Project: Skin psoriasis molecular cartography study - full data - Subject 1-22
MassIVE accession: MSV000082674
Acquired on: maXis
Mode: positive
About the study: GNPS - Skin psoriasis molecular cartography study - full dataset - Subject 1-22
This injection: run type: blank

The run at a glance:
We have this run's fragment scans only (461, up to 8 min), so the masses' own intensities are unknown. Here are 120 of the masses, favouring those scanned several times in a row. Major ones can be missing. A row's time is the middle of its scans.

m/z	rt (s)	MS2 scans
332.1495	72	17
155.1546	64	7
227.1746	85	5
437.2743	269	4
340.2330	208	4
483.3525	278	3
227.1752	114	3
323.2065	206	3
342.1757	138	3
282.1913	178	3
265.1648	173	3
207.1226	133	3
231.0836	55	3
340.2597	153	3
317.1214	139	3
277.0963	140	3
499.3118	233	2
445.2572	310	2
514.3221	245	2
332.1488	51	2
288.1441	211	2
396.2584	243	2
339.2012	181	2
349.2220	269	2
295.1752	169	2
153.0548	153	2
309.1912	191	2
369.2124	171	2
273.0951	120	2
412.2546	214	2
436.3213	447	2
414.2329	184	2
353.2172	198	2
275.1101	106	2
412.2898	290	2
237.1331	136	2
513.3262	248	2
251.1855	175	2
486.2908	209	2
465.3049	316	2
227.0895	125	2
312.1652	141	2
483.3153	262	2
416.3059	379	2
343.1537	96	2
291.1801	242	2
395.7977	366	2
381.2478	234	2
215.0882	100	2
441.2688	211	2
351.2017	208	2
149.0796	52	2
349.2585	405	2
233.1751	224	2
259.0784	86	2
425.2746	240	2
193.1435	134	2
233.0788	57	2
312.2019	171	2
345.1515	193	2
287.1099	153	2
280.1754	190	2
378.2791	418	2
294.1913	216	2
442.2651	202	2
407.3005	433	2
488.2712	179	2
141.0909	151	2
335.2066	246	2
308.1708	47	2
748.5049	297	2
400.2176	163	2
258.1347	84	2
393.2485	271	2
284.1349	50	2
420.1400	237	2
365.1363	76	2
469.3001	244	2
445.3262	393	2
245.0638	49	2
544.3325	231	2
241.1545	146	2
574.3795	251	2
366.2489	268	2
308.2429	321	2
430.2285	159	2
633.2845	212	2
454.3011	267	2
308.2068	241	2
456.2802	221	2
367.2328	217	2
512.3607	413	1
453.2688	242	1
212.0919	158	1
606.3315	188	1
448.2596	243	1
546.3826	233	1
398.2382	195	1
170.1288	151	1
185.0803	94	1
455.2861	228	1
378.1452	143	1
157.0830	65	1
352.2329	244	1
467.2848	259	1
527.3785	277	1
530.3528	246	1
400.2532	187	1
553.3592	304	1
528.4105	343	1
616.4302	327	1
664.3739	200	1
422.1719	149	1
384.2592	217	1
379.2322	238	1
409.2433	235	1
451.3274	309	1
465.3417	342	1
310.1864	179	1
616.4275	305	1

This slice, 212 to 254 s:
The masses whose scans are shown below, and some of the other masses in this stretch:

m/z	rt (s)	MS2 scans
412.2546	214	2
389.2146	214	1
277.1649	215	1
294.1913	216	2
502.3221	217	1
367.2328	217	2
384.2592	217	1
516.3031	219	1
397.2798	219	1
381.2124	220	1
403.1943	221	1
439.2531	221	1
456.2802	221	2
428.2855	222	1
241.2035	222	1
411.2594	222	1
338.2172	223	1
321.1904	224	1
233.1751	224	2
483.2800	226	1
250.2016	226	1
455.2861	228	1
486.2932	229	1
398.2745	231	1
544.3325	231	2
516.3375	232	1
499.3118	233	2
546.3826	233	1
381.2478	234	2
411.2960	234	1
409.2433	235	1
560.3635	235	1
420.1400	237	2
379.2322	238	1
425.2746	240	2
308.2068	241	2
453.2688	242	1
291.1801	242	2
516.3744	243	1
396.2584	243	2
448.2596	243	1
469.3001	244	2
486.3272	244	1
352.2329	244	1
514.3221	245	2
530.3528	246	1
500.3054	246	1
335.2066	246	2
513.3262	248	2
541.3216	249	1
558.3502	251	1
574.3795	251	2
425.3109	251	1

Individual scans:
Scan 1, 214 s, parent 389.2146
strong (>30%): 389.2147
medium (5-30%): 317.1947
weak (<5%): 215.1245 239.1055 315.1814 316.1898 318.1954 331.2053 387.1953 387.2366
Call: Assigned product ions: 315.1814 C16H27O6+, 215.1245 C9H20NaO4+. [M+Na]+ of C17H34O8; best candidate, uncertain: CCCCOCCOCCOCCOCCOCCOCCC(=O)O. Estimated probability 0.66.
Ranked candidates for C17H34O8 [M+Na]+: CCCCOCCOCCOCCOCCOCCOCCC(=O)O (0.66) | other (0.34)

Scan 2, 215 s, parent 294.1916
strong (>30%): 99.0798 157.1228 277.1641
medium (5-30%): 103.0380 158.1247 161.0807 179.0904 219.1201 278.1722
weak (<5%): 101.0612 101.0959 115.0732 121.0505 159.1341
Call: Mass differences fit NH3 to 277.1641. Fragment formulas: 277.1641 C13H25O6+, 157.1228 C9H17O2+. C13H28NO6+; most likely C13H24O6 as [M+NH4]+. No structure assigned. Estimated probability 0.89.

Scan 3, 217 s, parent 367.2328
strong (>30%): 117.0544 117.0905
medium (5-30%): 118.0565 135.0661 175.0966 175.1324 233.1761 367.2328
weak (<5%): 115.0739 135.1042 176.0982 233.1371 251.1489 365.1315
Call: Comes out with scan 1, and together they fit one molecule, C17H34O8, as [M+Na]+ there and [M+H]+ here. The ion is then C17H35O8+.

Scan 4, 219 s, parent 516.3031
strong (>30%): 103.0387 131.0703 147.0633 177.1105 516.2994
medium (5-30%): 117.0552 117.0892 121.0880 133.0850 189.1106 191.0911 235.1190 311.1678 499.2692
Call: By mass alone: 117.0552 C5H9O3+, 103.0387 C4H7O3+.

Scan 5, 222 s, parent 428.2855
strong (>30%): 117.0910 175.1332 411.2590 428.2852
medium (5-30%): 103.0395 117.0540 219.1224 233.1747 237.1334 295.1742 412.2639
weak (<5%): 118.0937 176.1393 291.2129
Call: Fragments: 411.2590 C19H39O9+, 233.1747 C12H25O4+, 117.0910 C6H13O2+. C19H42NO9+; most likely C19H38O9 as [M+NH4]+. No structure assigned. Estimated probability 0.94.

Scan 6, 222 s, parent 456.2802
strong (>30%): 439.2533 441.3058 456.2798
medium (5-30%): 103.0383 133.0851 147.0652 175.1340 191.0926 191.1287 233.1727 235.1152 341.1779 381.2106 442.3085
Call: Mass differences fit NH3 to 439.2533. By mass alone: 103.0383 C4H7O3+.

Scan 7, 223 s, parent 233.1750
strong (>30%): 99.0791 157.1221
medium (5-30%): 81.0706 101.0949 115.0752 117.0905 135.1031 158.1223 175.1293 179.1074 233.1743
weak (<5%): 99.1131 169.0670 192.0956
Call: Peaks explained: 157.1221 C9H17O2+, 117.0905 C6H13O2+, 115.0752 C6H11O2+, 101.0949 C6H13O+, 99.0791 C6H11O+, 81.0706 C6H9+. Composition C12H25O4+; not identified further. Estimated probability 0.99.

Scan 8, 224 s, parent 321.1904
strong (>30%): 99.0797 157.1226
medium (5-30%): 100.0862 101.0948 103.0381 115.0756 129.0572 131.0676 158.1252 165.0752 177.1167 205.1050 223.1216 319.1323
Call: Composition C15H29O7+; not identified further. Another ion of the same compound would help confirm this. Estimated probability 0.96.

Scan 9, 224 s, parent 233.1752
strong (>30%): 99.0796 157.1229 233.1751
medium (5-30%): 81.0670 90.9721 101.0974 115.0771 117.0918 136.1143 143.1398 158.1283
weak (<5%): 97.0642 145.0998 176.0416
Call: Tentative composition C12H25O4+. Another ion of the same compound would help confirm this. Estimated probability 0.88.

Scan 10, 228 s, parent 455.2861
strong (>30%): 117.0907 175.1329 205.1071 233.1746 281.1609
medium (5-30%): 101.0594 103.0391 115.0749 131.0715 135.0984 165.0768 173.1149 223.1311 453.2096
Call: Fragment formulas: 233.1746 C12H25O4+, 117.0907 C6H13O2+. C21H43O10+; most likely C21H42O10 as [M+H]+. No structure assigned. Estimated probability 0.91.

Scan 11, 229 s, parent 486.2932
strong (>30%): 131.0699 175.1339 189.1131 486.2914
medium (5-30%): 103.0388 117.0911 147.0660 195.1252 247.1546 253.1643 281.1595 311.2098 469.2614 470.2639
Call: Tentative composition C21H44NO11+. This spectrum alone may not be enough to confirm it. Estimated probability 0.65.

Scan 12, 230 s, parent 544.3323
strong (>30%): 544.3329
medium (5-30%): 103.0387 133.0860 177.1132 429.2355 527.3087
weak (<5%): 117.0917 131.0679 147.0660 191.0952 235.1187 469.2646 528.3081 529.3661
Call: Fragment formulas: 527.3087 C24H47O12+, 177.1132 C8H17O4+, 133.0860 C6H13O3+, 103.0387 C4H7O3+. Composition C24H50NO12+; not identified further. Estimated probability 0.99.

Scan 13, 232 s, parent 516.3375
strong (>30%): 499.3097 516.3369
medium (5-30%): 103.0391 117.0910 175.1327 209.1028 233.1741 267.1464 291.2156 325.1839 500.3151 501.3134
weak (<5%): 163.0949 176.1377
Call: Fragments: 499.3097 C23H47O11+, 325.1839 C14H29O8+, 233.1741 C12H25O4+, 117.0910 C6H13O2+. C23H50NO11+; most likely C23H46O11 as [M+NH4]+. No structure assigned. Estimated probability 0.95.

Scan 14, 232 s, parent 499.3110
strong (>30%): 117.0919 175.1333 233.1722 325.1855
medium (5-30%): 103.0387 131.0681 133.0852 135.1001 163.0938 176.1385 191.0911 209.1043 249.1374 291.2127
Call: Elutes with scan 13, and the two masses fit one molecule, C23H46O11, as [M+NH4]+ there and [M+H]+ here. The ion is then C23H47O11+.

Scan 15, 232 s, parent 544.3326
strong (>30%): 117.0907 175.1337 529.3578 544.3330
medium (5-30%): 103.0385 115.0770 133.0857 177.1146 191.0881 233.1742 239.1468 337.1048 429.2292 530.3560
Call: C24H50NO12+; most likely C24H46O12 as [M+NH4]+. No structure assigned. This scan alone may not settle the call. Estimated probability 0.91.

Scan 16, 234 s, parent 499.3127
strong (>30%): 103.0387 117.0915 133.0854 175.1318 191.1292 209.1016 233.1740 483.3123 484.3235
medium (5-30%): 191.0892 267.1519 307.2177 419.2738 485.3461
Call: Elutes with scan 13, and together they fit one molecule, C23H46O11, as [M+NH4]+ there and [M+H]+ here. The ion is then C23H47O11+.

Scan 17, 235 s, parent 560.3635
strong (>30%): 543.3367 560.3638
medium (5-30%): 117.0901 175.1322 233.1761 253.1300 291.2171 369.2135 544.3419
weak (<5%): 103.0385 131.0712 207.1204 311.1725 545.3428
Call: Fragment formulas: 543.3367 C25H51O12+, 369.2135 C16H33O9+, 291.2171 C15H31O5+, 233.1761 C12H25O4+, 117.0901 C6H13O2+, 103.0385 C4H7O3+. C25H54NO12+; most likely C25H50O12 as [M+NH4]+. No structure assigned. Estimated probability 0.96.

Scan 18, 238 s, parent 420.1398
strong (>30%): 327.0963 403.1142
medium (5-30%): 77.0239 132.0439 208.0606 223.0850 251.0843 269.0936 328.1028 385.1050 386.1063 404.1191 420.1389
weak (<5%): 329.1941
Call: Peaks explained: 403.1142 C19H19N2O8+, 385.1050 C19H17N2O7+, 327.0963 C17H15N2O5+, 208.0606 C10H10NO4+, 132.0439 C8H6NO+, 77.0239 C2H5O3+. C19H22N3O8+; most likely C19H18N2O8 as [M+NH4]+. No structure assigned. Estimated probability 0.98.
Ranked candidates for C19H18N2O8 [M+NH4]+: O=C(O)COC(=O)Nc1ccc(Cc2ccc(NC(=O)OCC(=O)O)cc2)cc1 (in silico) (0.12) | other (0.88)

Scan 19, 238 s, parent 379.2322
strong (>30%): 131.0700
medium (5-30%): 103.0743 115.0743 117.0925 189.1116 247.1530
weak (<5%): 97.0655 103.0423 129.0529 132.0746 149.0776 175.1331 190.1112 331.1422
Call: Composition C18H35O8+; not identified further. Another ion of the same compound would help confirm this. Estimated probability 0.95.

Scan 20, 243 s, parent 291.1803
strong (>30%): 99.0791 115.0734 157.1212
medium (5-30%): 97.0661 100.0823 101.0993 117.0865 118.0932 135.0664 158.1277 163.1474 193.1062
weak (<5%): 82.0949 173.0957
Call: Tentative composition C14H27O6+. Another ion of the same compound would help confirm this.

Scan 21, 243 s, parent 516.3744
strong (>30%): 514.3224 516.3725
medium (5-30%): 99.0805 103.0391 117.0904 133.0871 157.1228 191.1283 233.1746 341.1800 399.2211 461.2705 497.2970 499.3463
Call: Mass differences fit NH3 to 499.3463. By mass alone: 157.1228 C9H17O2+, 103.0391 C4H7O3+.

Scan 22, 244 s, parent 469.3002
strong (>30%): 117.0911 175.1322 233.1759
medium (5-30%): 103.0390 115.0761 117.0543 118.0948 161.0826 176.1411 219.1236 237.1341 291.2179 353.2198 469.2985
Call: Assigned product ions: 233.1759 C12H25O4+, 219.1236 C10H19O5+, 117.0911 C6H13O2+, 117.0543 C5H9O3+, 115.0761 C6H11O2+, 103.0390 C4H7O3+. C22H45O10+; most likely C22H44O10 as [M+H]+. No structure assigned. Estimated probability 0.84.

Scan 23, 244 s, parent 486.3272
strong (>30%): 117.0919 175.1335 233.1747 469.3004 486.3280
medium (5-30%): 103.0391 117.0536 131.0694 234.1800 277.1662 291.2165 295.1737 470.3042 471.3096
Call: Appears at about the same time as scan 22, and together they fit one molecule, C22H44O10, as [M+H]+ there and [M+NH4]+ here. The ion is then C22H48NO10+.

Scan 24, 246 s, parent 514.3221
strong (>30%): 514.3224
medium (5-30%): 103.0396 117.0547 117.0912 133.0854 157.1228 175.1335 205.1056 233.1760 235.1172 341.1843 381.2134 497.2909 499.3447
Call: By mass alone: 157.1228 C9H17O2+, 117.0547 C5H9O3+, 103.0396 C4H7O3+. Tentative formulas, best first: C23H48NO11+, score 0.36; C27H48NO6S+, score 0.10.

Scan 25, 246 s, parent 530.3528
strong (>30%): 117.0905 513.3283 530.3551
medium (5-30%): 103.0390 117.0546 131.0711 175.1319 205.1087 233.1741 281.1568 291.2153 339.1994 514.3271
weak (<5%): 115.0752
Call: Composition C24H52NO11+; not identified further. Another ion of the same compound would help confirm this. Estimated probability 0.90.

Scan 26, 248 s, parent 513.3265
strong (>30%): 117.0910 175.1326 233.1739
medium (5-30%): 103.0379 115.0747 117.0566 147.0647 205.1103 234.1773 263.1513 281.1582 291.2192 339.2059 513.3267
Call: Fragment formulas: 281.1582 C12H25O7+, 233.1739 C12H25O4+, 147.0647 C6H11O4+, 117.0910 C6H13O2+, 115.0747 C6H11O2+, 103.0379 C4H7O3+. C24H49O11+; most likely C24H48O11 as [M+H]+. No structure assigned. Estimated probability 0.89.

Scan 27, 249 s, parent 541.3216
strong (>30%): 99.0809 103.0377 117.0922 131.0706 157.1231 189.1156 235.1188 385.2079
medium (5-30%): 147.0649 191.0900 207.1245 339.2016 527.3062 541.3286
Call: Peaks explained: 385.2079 C16H33O10+, 235.1188 C10H19O6+, 157.1231 C9H17O2+, 99.0809 C6H11O+. C25H49O12+; most likely C25H48O12 as [M+H]+. No structure assigned. Estimated probability 0.92.

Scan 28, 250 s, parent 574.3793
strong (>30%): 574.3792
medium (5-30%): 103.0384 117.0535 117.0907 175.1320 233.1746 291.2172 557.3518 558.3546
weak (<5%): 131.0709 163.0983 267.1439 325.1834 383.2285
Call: Mass differences fit NH3 to 557.3518. By mass alone: 117.0535 C5H9O3+, 103.0384 C4H7O3+. Tentative formulas, best first: C26H56NO12+, score 0.43.

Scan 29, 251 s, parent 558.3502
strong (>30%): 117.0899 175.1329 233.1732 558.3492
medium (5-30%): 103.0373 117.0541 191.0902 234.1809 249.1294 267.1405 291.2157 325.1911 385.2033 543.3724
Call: Elutes with scan 27, and the two masses fit one molecule, C25H48O12, as [M+H]+ there and [M+NH4]+ here. So this ion is probably C25H52NO12+.

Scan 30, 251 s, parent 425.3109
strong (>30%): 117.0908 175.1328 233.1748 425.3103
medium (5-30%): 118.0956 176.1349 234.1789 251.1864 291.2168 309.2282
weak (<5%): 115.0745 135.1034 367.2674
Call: [M+H]+ of C21H44O8; best candidate, uncertain: PPG (7), CC(O)COC(C)COC(C)COC(C)COC(C)COC(C)COC(C)CO. Estimated probability 0.66. Class: Organooxygen compounds.
Ranked candidates for C21H44O8 [M+H]+: PPG (7), CC(O)COC(C)COC(C)COC(C)COC(C)COC(C)COC(C)CO (0.66) | CC(O)COCC(C)OCC(C)OCC(C)OCC(C)OCC(C)OCC(C)O (0.07) | OCCCOCCCOCCCOCCCOCCCOCCCOCCCO (0.06) | other (0.21)

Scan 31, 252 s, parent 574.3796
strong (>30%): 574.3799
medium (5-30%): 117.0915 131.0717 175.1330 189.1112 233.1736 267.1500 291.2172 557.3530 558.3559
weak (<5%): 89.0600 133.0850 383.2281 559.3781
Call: Mass differences fit NH3 to 557.3530. By mass alone: 117.0915 C6H13O2+, 89.0600 C4H9O2+.

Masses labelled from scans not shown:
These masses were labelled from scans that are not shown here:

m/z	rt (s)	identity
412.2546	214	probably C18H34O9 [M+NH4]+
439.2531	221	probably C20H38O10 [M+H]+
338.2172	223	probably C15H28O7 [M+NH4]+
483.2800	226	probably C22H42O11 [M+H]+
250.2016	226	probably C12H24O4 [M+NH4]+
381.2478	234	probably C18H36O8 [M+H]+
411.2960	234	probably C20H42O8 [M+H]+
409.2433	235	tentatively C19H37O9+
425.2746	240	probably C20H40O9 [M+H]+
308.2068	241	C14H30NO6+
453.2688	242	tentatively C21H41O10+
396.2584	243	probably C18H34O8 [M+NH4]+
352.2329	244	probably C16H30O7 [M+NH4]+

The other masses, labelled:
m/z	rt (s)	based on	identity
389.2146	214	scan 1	tentatively CCCCOCCOCCOCCOCCOCCOCCC(=O)O, C17H34O8 [M+Na]+, usually a lab contaminant
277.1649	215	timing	probably [M+H]+ of the molecule that gives 294.1913 (C13H24O6)
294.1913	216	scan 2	probably C13H24O6 [M+NH4]+
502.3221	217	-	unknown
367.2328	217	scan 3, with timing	probably [M+H]+ of the molecule that gives 389.2146 (tentatively CCCCOCCOCCOCCOCCOCCOCCC(=O)O), usually a lab contaminant
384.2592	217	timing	probably [M+NH4]+ of the molecule that gives 389.2146 (tentatively CCCCOCCOCCOCCOCCOCCOCCC(=O)O), usually a lab contaminant
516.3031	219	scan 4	unknown
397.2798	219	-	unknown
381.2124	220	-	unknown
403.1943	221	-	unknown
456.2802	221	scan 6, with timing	probably [M+NH4]+ of the molecule that gives 439.2531 (C20H38O10)
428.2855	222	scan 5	probably C19H38O9 [M+NH4]+
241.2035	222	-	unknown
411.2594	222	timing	probably [M+H]+ of the molecule that gives 428.2855 (C19H38O9)
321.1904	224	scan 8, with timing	probably [M+H]+ of the molecule that gives 338.2172 (C15H28O7)
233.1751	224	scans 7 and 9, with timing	probably [M+H]+ of the molecule that gives 250.2016 (C12H24O4)
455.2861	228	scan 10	probably C21H42O10 [M+H]+, in a PEG-type series, so probably a contaminant
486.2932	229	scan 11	tentatively C21H44NO11+
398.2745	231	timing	probably [M+NH4]+ of the molecule that gives 381.2478 (C18H36O8)
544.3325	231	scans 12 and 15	probably C24H46O12 [M+NH4]+
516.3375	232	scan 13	probably C23H46O11 [M+NH4]+
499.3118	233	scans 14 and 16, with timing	probably [M+H]+ of the molecule that gives 516.3375 (C23H46O11)
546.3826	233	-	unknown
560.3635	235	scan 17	probably C25H50O12 [M+NH4]+
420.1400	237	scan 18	probably C19H18N2O8 [M+NH4]+
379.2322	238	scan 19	probably C18H35O8+
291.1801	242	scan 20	tentatively C14H27O6+
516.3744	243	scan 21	unknown
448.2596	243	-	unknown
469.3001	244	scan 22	probably C22H44O10 [M+H]+
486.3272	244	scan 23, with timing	probably [M+NH4]+ of the molecule that gives 469.3001 (C22H44O10)
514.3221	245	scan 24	unknown
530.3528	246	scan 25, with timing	probably [M+NH4]+ of the molecule that gives 513.3262 (C24H48O11)
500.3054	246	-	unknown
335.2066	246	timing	probably [M+H]+ of the molecule that gives 352.2329 (C16H30O7)
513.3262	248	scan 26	probably C24H48O11 [M+H]+
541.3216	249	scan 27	probably C25H48O12 [M+H]+
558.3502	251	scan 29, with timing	probably [M+NH4]+ of the molecule that gives 541.3216 (C25H48O12)
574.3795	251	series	probably an ethoxylated polymer, one of a series with steps of C2H4O
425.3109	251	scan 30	tentatively PPG (7), C21H44O8 [M+H]+, usually a lab contaminant

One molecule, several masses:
- At 214 s, 3 masses probably come from one molecule, tentatively CCCCOCCOCCOCCOCCOCCOCCC(=O)O (C17H34O8), usually a lab contaminant: 389.2146 [M+Na]+, 367.2328 [M+H]+ and 384.2592 [M+NH4]+.
- At 216 s, 2 masses probably come from one molecule, C13H24O6: 294.1913 [M+NH4]+ and 277.1649 [M+H]+.
- At 221 s, 2 masses probably come from one molecule, C20H38O10: 439.2531 [M+H]+ and 456.2802 [M+NH4]+.
- At 222 s, 2 masses probably come from one molecule, C19H38O9: 428.2855 [M+NH4]+ and 411.2594 [M+H]+.
- At 223 s, 2 masses probably come from one molecule, C15H28O7: 338.2172 [M+NH4]+ and 321.1904 [M+H]+.
- At 226 s, 2 masses probably come from one molecule, C12H24O4: 250.2016 [M+NH4]+ and 233.1751 [M+H]+.
- At 232 s, 2 masses probably come from one molecule, C23H46O11: 516.3375 [M+NH4]+ and 499.3118 [M+H]+.
- At 234 s, 2 masses probably come from one molecule, C18H36O8: 381.2478 [M+H]+ and 398.2745 [M+NH4]+.
- At 244 s, 2 masses probably come from one molecule, C22H44O10: 469.3001 [M+H]+ and 486.3272 [M+NH4]+.
- At 244 s, 2 masses probably come from one molecule, C16H30O7: 352.2329 [M+NH4]+ and 335.2066 [M+H]+.
- At 248 s, 2 masses probably come from one molecule, C24H48O11: 513.3262 [M+H]+ and 530.3528 [M+NH4]+.
- At 249 s, 2 masses probably come from one molecule, C25H48O12: 541.3216 [M+H]+ and 558.3502 [M+NH4]+.